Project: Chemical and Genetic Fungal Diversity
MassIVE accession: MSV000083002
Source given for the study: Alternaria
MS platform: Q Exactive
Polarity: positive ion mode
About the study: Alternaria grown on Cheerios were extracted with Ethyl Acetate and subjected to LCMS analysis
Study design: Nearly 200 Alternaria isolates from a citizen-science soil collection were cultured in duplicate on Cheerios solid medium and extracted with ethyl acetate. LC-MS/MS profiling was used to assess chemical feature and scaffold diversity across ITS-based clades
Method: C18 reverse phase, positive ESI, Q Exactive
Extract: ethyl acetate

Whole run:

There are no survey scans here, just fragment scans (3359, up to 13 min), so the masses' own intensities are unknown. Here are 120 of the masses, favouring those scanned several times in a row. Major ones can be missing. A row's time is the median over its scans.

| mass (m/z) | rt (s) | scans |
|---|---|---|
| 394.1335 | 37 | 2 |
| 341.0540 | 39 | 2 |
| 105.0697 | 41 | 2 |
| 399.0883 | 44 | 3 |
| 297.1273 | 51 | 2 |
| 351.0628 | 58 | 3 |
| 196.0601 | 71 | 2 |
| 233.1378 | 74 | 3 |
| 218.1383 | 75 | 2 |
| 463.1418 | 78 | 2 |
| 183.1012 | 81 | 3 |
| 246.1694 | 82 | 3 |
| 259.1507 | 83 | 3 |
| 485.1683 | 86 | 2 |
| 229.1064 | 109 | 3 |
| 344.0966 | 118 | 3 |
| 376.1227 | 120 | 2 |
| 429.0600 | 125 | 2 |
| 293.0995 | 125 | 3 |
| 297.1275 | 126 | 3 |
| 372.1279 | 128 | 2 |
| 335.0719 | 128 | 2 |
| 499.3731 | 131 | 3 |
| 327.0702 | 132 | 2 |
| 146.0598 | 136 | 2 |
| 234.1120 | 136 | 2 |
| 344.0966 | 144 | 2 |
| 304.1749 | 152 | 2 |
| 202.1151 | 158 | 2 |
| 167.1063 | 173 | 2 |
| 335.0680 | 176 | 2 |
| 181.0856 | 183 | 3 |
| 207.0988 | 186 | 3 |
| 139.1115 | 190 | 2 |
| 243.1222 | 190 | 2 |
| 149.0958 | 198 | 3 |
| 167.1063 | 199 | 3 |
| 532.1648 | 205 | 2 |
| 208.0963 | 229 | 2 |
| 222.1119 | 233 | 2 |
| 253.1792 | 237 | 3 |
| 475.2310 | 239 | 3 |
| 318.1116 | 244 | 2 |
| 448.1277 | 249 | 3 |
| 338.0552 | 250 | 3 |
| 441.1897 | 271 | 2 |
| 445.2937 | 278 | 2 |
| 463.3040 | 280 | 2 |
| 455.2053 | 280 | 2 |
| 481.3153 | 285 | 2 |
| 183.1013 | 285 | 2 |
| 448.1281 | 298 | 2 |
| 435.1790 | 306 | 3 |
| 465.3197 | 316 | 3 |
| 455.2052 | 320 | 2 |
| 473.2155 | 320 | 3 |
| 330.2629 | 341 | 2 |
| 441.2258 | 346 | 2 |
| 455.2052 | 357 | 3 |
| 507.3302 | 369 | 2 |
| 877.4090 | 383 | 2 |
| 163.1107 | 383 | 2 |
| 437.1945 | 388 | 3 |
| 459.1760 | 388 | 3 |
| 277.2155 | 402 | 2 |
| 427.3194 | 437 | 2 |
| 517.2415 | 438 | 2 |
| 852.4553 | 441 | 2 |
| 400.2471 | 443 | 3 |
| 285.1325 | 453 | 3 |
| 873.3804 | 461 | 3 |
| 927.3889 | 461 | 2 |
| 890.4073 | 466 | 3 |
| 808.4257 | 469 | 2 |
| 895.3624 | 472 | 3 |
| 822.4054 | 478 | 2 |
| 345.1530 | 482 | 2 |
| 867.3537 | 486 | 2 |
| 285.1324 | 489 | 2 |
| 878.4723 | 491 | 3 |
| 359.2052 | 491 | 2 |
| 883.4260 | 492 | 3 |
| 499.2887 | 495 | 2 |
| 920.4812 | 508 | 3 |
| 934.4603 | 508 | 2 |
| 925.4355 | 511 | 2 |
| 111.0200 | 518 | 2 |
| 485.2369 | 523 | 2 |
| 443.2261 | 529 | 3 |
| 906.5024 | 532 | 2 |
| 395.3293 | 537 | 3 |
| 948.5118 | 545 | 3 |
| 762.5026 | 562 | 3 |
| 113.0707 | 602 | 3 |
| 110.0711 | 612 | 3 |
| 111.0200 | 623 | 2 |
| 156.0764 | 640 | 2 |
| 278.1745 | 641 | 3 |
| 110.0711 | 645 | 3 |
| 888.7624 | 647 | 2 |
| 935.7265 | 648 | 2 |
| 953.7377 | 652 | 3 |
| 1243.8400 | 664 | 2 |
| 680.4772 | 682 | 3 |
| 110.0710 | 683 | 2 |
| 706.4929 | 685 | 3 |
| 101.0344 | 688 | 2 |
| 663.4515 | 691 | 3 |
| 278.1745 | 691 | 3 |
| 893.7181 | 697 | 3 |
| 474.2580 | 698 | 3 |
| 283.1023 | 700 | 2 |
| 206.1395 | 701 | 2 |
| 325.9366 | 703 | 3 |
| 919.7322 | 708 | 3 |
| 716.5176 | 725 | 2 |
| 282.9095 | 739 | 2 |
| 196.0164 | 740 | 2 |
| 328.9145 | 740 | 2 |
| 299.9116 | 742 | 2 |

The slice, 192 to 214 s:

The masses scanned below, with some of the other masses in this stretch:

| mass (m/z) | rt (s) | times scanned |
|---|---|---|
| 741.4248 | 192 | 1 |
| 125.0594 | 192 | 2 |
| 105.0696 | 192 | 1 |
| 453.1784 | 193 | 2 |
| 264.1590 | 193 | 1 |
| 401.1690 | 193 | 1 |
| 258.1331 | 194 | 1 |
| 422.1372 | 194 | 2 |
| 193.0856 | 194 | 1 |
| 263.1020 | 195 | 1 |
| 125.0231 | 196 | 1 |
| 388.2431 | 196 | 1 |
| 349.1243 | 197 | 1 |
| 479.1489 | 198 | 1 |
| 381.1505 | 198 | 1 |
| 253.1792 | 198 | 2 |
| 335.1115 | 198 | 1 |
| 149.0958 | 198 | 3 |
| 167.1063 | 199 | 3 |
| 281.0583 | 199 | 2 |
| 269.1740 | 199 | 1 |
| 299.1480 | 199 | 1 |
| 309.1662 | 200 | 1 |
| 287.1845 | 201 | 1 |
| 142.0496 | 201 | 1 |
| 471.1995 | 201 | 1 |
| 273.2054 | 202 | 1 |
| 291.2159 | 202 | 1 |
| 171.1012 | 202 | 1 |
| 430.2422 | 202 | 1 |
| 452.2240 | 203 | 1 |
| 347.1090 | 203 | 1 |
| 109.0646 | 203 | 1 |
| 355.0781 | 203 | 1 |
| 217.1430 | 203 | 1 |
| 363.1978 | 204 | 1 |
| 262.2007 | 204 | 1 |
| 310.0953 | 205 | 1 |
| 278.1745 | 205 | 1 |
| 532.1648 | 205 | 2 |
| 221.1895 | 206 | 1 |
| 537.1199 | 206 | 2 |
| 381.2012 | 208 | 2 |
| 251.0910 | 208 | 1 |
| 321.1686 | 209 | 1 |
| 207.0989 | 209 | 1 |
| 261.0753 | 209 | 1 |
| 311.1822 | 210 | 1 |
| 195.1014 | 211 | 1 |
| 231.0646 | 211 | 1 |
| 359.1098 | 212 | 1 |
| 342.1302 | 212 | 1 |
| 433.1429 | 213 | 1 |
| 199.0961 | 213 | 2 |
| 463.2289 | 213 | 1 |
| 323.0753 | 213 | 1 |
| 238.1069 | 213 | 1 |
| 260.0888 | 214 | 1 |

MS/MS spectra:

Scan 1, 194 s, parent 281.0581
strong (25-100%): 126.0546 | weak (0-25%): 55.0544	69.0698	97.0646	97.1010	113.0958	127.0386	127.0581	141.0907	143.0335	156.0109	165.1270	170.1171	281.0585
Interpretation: Best formula C12H12N2O4S as [M+H]+; not identified further.

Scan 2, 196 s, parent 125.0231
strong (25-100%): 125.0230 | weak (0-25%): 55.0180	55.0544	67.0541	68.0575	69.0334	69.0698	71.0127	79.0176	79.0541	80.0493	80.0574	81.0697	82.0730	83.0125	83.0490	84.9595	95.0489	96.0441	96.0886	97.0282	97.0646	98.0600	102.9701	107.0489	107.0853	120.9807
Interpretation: Ion C6H5O3+, likely [M+H]+ of C6H4O3; structure open.

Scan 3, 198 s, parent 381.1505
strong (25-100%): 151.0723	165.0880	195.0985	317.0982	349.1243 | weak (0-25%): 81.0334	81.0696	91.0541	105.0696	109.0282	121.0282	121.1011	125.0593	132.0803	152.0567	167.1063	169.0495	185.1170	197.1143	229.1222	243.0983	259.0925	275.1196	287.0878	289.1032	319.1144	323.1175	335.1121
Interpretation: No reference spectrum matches. Candidate ion formulas, none certain: C17H26NaO8+, score 0.12. Losses from the precursor: CH4O to 349.1243. Low-mass fragments fit 169.0495 C8H9O4+, 132.0803 C9H10N+, 121.1011 C9H13+, 109.0282 C6H5O2+, 81.0334 C5H5O+.

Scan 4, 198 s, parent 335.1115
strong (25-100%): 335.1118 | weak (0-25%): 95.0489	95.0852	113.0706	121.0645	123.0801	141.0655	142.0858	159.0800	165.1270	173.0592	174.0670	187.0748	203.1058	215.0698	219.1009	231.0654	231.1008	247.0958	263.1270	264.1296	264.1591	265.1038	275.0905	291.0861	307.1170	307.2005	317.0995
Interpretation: Ion C17H19O7+, likely [M+H]+ of C17H18O7; structure open. This scan alone may not settle the call. Estimated probability 0.85.

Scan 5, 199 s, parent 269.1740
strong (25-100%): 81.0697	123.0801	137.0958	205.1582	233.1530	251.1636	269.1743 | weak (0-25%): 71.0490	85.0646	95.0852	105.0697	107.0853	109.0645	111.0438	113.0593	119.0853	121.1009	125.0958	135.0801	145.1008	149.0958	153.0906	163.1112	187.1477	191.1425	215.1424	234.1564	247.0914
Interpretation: The ion is C15H25O4+. Estimated probability 0.99.

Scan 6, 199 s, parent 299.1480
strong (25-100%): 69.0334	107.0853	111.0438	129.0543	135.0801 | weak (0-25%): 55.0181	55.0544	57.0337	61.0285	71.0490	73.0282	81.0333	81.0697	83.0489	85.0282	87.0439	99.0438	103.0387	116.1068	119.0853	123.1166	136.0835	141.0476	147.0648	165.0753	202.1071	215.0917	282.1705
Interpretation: Ion C15H23O6+, likely [M+H]+ of C15H22O6; structure open. Estimated probability 0.98.
Possible structures for C15H22O6 [M+H]+ (probability): Cc1ccc(C2OCC(O)C(C(O)C(O)CO)O2)cc1C, p=0.14; Cc1ccc(C2OC(CO)C(O)C(C(O)CO)O2)cc1C, p=0.11; Cc1ccc(C2OCC(O)C(C(O)C(O)CO)O2)c(C)c1, p=0.05; something else, p=0.70

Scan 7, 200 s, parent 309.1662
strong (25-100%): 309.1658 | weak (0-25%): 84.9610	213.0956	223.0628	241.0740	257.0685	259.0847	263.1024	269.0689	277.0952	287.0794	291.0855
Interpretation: Tentative composition C15H26NaO5+. This ion alone may not settle the call.

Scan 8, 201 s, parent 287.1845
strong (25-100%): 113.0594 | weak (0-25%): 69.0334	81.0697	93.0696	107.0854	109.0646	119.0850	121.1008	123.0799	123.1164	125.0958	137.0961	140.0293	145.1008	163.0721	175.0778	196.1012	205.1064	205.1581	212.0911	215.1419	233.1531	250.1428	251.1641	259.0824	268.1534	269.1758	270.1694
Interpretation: Tentative composition C15H27O5+. Estimated probability 0.88.

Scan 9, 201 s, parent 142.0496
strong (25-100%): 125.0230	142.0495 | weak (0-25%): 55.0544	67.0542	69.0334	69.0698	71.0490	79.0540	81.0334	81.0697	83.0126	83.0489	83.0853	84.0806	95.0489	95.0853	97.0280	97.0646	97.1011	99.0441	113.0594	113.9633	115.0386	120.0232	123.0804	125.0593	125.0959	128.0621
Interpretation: The ion is C6H8NO3+. This scan alone may not settle the call. Estimated probability 0.96.

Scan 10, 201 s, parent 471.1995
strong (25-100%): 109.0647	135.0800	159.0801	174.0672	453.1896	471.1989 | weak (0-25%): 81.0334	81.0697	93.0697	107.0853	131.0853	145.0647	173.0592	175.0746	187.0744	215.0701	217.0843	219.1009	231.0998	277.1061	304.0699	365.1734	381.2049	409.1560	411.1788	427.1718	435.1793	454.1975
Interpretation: The ion is C26H31O8+. Estimated probability 0.91.

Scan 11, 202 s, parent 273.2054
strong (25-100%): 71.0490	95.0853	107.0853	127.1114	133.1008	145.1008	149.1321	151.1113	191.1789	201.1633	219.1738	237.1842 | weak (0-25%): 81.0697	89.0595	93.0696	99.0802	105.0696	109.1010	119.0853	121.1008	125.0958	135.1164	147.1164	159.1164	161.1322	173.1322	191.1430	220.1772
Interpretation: Ion C15H29O4+, likely [M+H]+ of C15H28O4; structure open. Estimated probability 0.96.

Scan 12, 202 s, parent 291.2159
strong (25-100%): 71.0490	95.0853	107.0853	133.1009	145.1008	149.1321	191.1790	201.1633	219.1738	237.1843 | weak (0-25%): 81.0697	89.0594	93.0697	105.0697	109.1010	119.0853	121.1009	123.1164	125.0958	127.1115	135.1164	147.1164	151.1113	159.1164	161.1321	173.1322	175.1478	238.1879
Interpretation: Ion C15H31O5+, likely [M+H]+ of C15H30O5; structure open. Estimated probability 0.99.

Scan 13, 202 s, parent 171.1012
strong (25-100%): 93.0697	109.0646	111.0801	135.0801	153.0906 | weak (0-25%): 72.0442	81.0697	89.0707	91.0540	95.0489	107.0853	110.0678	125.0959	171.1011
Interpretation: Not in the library, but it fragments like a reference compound (CC=CC(CC(=O)O)CC(=O)O) offset by -1.9793 = +CH2 -O. Likely C9H14O3, observed as [M+H]+. The link is tentative.

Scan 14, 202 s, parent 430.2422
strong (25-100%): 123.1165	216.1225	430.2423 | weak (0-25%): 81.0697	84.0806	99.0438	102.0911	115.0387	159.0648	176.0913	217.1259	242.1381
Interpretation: [M+H]+ of C21H35NO8, probably COC(=O)CCC(=O)OCCN1C(C)(C)CC(OC(=O)CCC(=O)OC)CC1(C)C. Estimated probability 0.78. Likely class: Carboxylic acids and derivatives.
Possible structures for C21H35NO8 [M+H]+ (probability): COC(=O)CCC(=O)OCCN1C(C)(C)CC(OC(=O)CCC(=O)OC)CC1(C)C, p=0.78; something else, p=0.22

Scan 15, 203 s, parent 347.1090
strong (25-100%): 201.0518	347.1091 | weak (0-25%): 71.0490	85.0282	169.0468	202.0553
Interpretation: Ion C16H20NaO7+, likely [M+Na]+ of C16H20O7; structure open. Estimated probability 0.97.

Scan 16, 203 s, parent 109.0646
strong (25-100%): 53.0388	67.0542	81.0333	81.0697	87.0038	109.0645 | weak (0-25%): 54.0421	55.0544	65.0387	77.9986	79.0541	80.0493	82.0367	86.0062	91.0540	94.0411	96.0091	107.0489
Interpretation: The ion is C7H9O+. Estimated probability 0.99.

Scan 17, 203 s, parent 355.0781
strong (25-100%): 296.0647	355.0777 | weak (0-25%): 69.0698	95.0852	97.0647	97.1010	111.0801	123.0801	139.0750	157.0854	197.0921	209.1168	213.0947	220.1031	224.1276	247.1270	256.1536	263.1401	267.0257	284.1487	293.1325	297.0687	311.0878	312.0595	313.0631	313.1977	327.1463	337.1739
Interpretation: Ion C17H16NaO7+, likely [M+Na]+ of C17H16O7; structure open. Estimated probability 0.70.

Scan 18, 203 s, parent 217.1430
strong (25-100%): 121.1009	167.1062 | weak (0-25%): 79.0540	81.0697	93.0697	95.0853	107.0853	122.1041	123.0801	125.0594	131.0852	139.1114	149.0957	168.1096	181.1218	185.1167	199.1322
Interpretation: The ion is C11H21O4+. Estimated probability 1.00.

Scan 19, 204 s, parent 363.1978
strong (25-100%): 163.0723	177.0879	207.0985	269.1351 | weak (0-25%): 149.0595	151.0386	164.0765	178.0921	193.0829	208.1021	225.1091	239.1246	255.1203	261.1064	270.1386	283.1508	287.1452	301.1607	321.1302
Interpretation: Ion C13H27N6O6+, likely [M+H]+ of C13H26N6O6; structure open. Estimated probability 0.94. Likely class: Organonitrogen compounds.
Possible structures for C13H26N6O6 [M+H]+ (probability): COCN(CO)c1nc(N(CO)COC)nc(N(COC)COC)n1, p=0.46; COCN(COC)c1nc(N(CO)CO)nc(N(COC)COC)n1, p=0.23; something else, p=0.31

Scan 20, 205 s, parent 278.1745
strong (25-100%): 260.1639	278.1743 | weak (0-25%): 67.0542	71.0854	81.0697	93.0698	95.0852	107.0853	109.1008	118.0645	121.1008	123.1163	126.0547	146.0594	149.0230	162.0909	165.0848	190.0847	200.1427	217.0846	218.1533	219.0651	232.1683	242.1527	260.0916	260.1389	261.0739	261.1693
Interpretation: Ion C16H24NO3+, likely [M+H]+ of C16H23NO3; structure open. Estimated probability 0.73.

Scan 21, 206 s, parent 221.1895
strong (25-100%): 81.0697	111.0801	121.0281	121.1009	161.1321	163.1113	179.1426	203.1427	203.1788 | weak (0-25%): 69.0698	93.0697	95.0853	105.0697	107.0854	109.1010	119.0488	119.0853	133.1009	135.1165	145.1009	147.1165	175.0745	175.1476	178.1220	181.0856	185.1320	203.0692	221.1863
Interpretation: The ion is C15H25O+. Estimated probability 1.00.

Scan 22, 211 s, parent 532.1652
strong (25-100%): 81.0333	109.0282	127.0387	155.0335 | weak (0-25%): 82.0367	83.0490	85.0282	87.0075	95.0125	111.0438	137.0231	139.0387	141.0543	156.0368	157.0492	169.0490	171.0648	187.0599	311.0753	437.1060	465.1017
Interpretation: Ion C22H30NO14+, likely [M+NH4]+ of C22H26O14; structure open. Estimated probability 0.83.

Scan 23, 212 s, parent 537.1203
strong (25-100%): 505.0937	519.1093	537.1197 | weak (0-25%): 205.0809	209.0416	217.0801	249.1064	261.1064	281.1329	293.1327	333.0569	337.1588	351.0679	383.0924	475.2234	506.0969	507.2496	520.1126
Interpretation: Comes out with scan 22, and together they fit one molecule, C22H26O14, as [M+NH4]+ there and [M+Na]+ here. That would make the ion C22H26NaO14+.

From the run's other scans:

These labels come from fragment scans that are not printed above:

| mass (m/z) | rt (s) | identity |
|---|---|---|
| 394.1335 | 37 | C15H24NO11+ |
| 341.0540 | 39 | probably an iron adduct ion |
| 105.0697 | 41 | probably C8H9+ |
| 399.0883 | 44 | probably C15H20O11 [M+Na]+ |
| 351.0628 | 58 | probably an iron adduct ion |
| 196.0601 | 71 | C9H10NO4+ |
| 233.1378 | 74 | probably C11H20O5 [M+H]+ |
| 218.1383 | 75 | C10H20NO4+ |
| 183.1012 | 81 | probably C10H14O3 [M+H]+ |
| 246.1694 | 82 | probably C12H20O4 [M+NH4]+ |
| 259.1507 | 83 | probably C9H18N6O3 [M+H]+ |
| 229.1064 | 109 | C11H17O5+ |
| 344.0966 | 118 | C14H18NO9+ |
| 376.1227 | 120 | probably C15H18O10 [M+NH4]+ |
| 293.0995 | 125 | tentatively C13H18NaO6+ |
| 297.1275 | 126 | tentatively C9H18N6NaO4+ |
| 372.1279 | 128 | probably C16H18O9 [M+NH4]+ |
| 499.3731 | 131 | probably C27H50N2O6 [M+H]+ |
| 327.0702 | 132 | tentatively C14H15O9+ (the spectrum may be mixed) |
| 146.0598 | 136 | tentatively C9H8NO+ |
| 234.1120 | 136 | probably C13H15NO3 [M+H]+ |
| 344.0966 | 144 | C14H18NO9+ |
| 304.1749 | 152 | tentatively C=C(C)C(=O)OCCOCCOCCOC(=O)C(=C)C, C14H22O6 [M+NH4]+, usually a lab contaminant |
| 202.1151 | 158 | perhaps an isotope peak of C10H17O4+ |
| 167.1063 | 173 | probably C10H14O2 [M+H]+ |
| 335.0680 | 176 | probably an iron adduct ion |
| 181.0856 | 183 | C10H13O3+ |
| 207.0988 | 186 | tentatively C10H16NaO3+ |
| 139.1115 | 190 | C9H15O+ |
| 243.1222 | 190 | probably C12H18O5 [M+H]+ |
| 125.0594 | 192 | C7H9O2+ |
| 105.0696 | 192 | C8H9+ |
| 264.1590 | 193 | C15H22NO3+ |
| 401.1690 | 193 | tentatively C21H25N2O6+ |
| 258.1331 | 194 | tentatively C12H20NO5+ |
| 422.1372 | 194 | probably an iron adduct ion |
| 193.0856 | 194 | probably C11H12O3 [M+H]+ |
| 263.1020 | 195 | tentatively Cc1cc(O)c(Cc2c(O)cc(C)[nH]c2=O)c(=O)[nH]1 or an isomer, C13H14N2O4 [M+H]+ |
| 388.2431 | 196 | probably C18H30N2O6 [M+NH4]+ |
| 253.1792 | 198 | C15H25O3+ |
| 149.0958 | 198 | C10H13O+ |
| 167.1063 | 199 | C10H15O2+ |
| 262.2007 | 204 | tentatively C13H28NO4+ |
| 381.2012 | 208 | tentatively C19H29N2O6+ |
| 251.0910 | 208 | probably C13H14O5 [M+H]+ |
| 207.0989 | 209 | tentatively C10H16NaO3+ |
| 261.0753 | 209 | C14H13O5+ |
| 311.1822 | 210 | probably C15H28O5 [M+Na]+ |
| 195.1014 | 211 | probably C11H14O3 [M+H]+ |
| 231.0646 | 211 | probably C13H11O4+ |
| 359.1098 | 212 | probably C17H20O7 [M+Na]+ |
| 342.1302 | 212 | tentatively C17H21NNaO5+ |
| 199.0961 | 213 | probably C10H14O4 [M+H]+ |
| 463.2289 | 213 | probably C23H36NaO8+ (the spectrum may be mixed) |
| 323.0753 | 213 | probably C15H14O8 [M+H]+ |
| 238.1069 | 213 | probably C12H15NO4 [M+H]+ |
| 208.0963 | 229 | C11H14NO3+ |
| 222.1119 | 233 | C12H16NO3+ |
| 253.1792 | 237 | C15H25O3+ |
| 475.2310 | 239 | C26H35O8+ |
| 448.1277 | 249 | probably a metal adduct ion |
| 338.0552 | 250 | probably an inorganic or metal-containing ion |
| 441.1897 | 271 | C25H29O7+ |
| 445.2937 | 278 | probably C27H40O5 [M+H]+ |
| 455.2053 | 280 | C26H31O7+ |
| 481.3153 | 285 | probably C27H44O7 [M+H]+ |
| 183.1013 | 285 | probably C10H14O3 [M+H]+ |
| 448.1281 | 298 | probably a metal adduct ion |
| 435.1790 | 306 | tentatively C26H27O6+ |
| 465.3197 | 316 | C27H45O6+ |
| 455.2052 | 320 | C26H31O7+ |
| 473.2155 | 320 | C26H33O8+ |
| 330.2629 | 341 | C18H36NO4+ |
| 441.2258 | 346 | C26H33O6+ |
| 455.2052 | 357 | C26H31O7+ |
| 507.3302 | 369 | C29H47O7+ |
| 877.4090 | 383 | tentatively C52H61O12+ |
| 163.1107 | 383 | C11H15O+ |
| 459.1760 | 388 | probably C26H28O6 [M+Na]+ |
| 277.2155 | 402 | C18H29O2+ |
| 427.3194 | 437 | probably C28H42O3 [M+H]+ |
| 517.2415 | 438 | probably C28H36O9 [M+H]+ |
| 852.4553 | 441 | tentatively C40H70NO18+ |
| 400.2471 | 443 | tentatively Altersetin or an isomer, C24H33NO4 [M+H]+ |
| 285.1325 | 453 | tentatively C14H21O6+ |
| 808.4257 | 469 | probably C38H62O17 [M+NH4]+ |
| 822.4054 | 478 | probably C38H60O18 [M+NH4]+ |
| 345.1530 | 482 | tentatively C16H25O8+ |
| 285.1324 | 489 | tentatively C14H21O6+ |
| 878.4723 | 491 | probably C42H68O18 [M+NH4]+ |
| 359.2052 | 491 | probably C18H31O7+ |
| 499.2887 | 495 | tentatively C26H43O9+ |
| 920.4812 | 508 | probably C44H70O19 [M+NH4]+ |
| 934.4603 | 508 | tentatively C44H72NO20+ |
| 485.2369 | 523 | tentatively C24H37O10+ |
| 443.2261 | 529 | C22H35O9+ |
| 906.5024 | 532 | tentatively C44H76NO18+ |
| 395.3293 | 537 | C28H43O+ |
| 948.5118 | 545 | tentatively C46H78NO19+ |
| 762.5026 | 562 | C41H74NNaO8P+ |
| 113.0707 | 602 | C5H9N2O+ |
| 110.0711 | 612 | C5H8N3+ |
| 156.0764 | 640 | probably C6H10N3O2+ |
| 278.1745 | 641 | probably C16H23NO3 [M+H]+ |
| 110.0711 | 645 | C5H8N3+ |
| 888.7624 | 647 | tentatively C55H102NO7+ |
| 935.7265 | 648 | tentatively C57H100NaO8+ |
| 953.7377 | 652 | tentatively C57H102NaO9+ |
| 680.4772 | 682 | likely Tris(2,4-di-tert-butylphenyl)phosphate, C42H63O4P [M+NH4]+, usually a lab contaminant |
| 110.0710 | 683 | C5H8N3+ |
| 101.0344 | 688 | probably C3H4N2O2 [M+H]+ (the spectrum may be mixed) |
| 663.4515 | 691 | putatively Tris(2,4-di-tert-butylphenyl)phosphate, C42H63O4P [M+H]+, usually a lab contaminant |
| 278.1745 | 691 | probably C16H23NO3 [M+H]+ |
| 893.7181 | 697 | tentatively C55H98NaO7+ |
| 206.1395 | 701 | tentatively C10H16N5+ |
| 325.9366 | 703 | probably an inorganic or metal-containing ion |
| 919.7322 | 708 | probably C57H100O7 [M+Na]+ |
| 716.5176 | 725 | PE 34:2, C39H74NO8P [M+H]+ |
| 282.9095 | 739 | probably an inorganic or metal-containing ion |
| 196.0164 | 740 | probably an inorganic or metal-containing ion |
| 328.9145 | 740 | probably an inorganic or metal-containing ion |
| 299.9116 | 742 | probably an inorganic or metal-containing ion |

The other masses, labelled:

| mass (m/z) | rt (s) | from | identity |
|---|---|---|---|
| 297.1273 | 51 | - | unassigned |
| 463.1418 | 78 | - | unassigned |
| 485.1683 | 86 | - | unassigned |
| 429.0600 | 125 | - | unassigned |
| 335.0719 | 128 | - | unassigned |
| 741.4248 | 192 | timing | probably [2M+H]+ of the molecule that gives 388.2431 (C18H30N2O6) |
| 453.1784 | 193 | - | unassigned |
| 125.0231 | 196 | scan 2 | probably C6H4O3 [M+H]+ |
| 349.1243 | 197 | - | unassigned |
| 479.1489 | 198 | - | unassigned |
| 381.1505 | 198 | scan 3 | unassigned |
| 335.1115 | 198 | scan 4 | probably C17H18O7 [M+H]+ |
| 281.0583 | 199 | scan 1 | probably C12H12N2O4S [M+H]+ |
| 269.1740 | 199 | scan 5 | C15H25O4+ |
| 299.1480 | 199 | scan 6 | probably C15H22O6 [M+H]+ |
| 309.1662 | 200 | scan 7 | tentatively C15H26NaO5+ |
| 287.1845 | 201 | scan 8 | tentatively C15H27O5+ |
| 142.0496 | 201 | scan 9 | probably C6H8NO3+ |
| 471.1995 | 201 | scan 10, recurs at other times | C26H31O8+ (perhaps background, or a peak's tail) |
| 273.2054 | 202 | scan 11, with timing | probably [M+H-H2O]+ of the molecule that gives 291.2159 (C15H30O5) |
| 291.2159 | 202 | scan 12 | probably C15H30O5 [M+H]+ |
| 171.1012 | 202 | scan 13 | probably C9H14O3 [M+H]+ |
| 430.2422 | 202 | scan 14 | likely COC(=O)CCC(=O)OCCN1C(C)(C)CC(OC(=O)CCC(=O)OC)CC1(C)C, C21H35NO8 [M+H]+, usually a lab contaminant |
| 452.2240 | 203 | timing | probably [M+Na]+ of the molecule that gives 430.2422 (C21H35NO8), usually a lab contaminant |
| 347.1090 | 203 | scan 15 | probably C16H20O7 [M+Na]+ |
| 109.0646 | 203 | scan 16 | C7H9O+ |
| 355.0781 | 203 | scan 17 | probably C17H16O7 [M+Na]+ |
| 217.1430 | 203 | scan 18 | C11H21O4+ |
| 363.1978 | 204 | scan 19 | probably C13H26N6O6 [M+H]+ |
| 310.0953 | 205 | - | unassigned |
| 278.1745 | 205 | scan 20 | probably C16H23NO3 [M+H]+ |
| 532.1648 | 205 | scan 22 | probably C22H26O14 [M+NH4]+ |
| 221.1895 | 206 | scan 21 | C15H25O+ |
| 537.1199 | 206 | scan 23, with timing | probably [M+Na]+ of the molecule that gives 532.1648 (C22H26O14) |
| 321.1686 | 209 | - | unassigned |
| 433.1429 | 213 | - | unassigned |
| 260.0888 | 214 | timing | probably [M+Na]+ of the molecule that gives 238.1069 (C12H15NO4) |
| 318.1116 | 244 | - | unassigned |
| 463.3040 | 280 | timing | probably [M+H-H2O]+ of the molecule that gives 481.3153 (C27H44O7) |
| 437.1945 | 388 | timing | probably [M+H]+ of the molecule that gives 459.1760 (C26H28O6) |
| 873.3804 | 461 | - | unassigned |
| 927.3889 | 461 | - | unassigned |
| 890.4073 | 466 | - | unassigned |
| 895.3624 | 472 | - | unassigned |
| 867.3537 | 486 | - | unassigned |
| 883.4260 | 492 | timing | probably [M+Na]+ of the molecule that gives 878.4723 (C42H68O18) |
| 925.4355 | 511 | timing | probably [M+Na]+ of the molecule that gives 920.4812 (C44H70O19) |
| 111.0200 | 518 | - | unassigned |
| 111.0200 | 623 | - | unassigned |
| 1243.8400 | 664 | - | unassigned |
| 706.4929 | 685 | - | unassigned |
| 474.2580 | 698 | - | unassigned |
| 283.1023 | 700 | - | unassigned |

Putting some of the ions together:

- At 196 s, 2 masses probably come from one molecule, C18H30N2O6: 388.2431 [M+NH4]+ and 741.4248 [2M+H]+.
- At 202 s, 2 masses probably come from one molecule, C15H30O5: 291.2159 [M+H]+ and 273.2054 [M+H-H2O]+.
- At 202 s, 2 masses probably come from one molecule, likely COC(=O)CCC(=O)OCCN1C(C)(C)CC(OC(=O)CCC(=O)OC)CC1(C)C (C21H35NO8), usually a lab contaminant: 430.2422 [M+H]+ and 452.2240 [M+Na]+.
- At 205 s, 2 masses probably come from one molecule, C22H26O14: 532.1648 [M+NH4]+ and 537.1199 [M+Na]+.
- At 213 s, 2 masses probably come from one molecule, C12H15NO4: 238.1069 [M+H]+ and 260.0888 [M+Na]+.
- At 285 s, 2 masses probably come from one molecule, C27H44O7: 481.3153 [M+H]+ and 463.3040 [M+H-H2O]+.
- At 388 s, 2 masses probably come from one molecule, C26H28O6: 459.1760 [M+Na]+ and 437.1945 [M+H]+.
- At 491 s, 2 masses probably come from one molecule, C42H68O18: 878.4723 [M+NH4]+ and 883.4260 [M+Na]+.
- At 508 s, 2 masses probably come from one molecule, C44H70O19: 920.4812 [M+NH4]+ and 925.4355 [M+Na]+.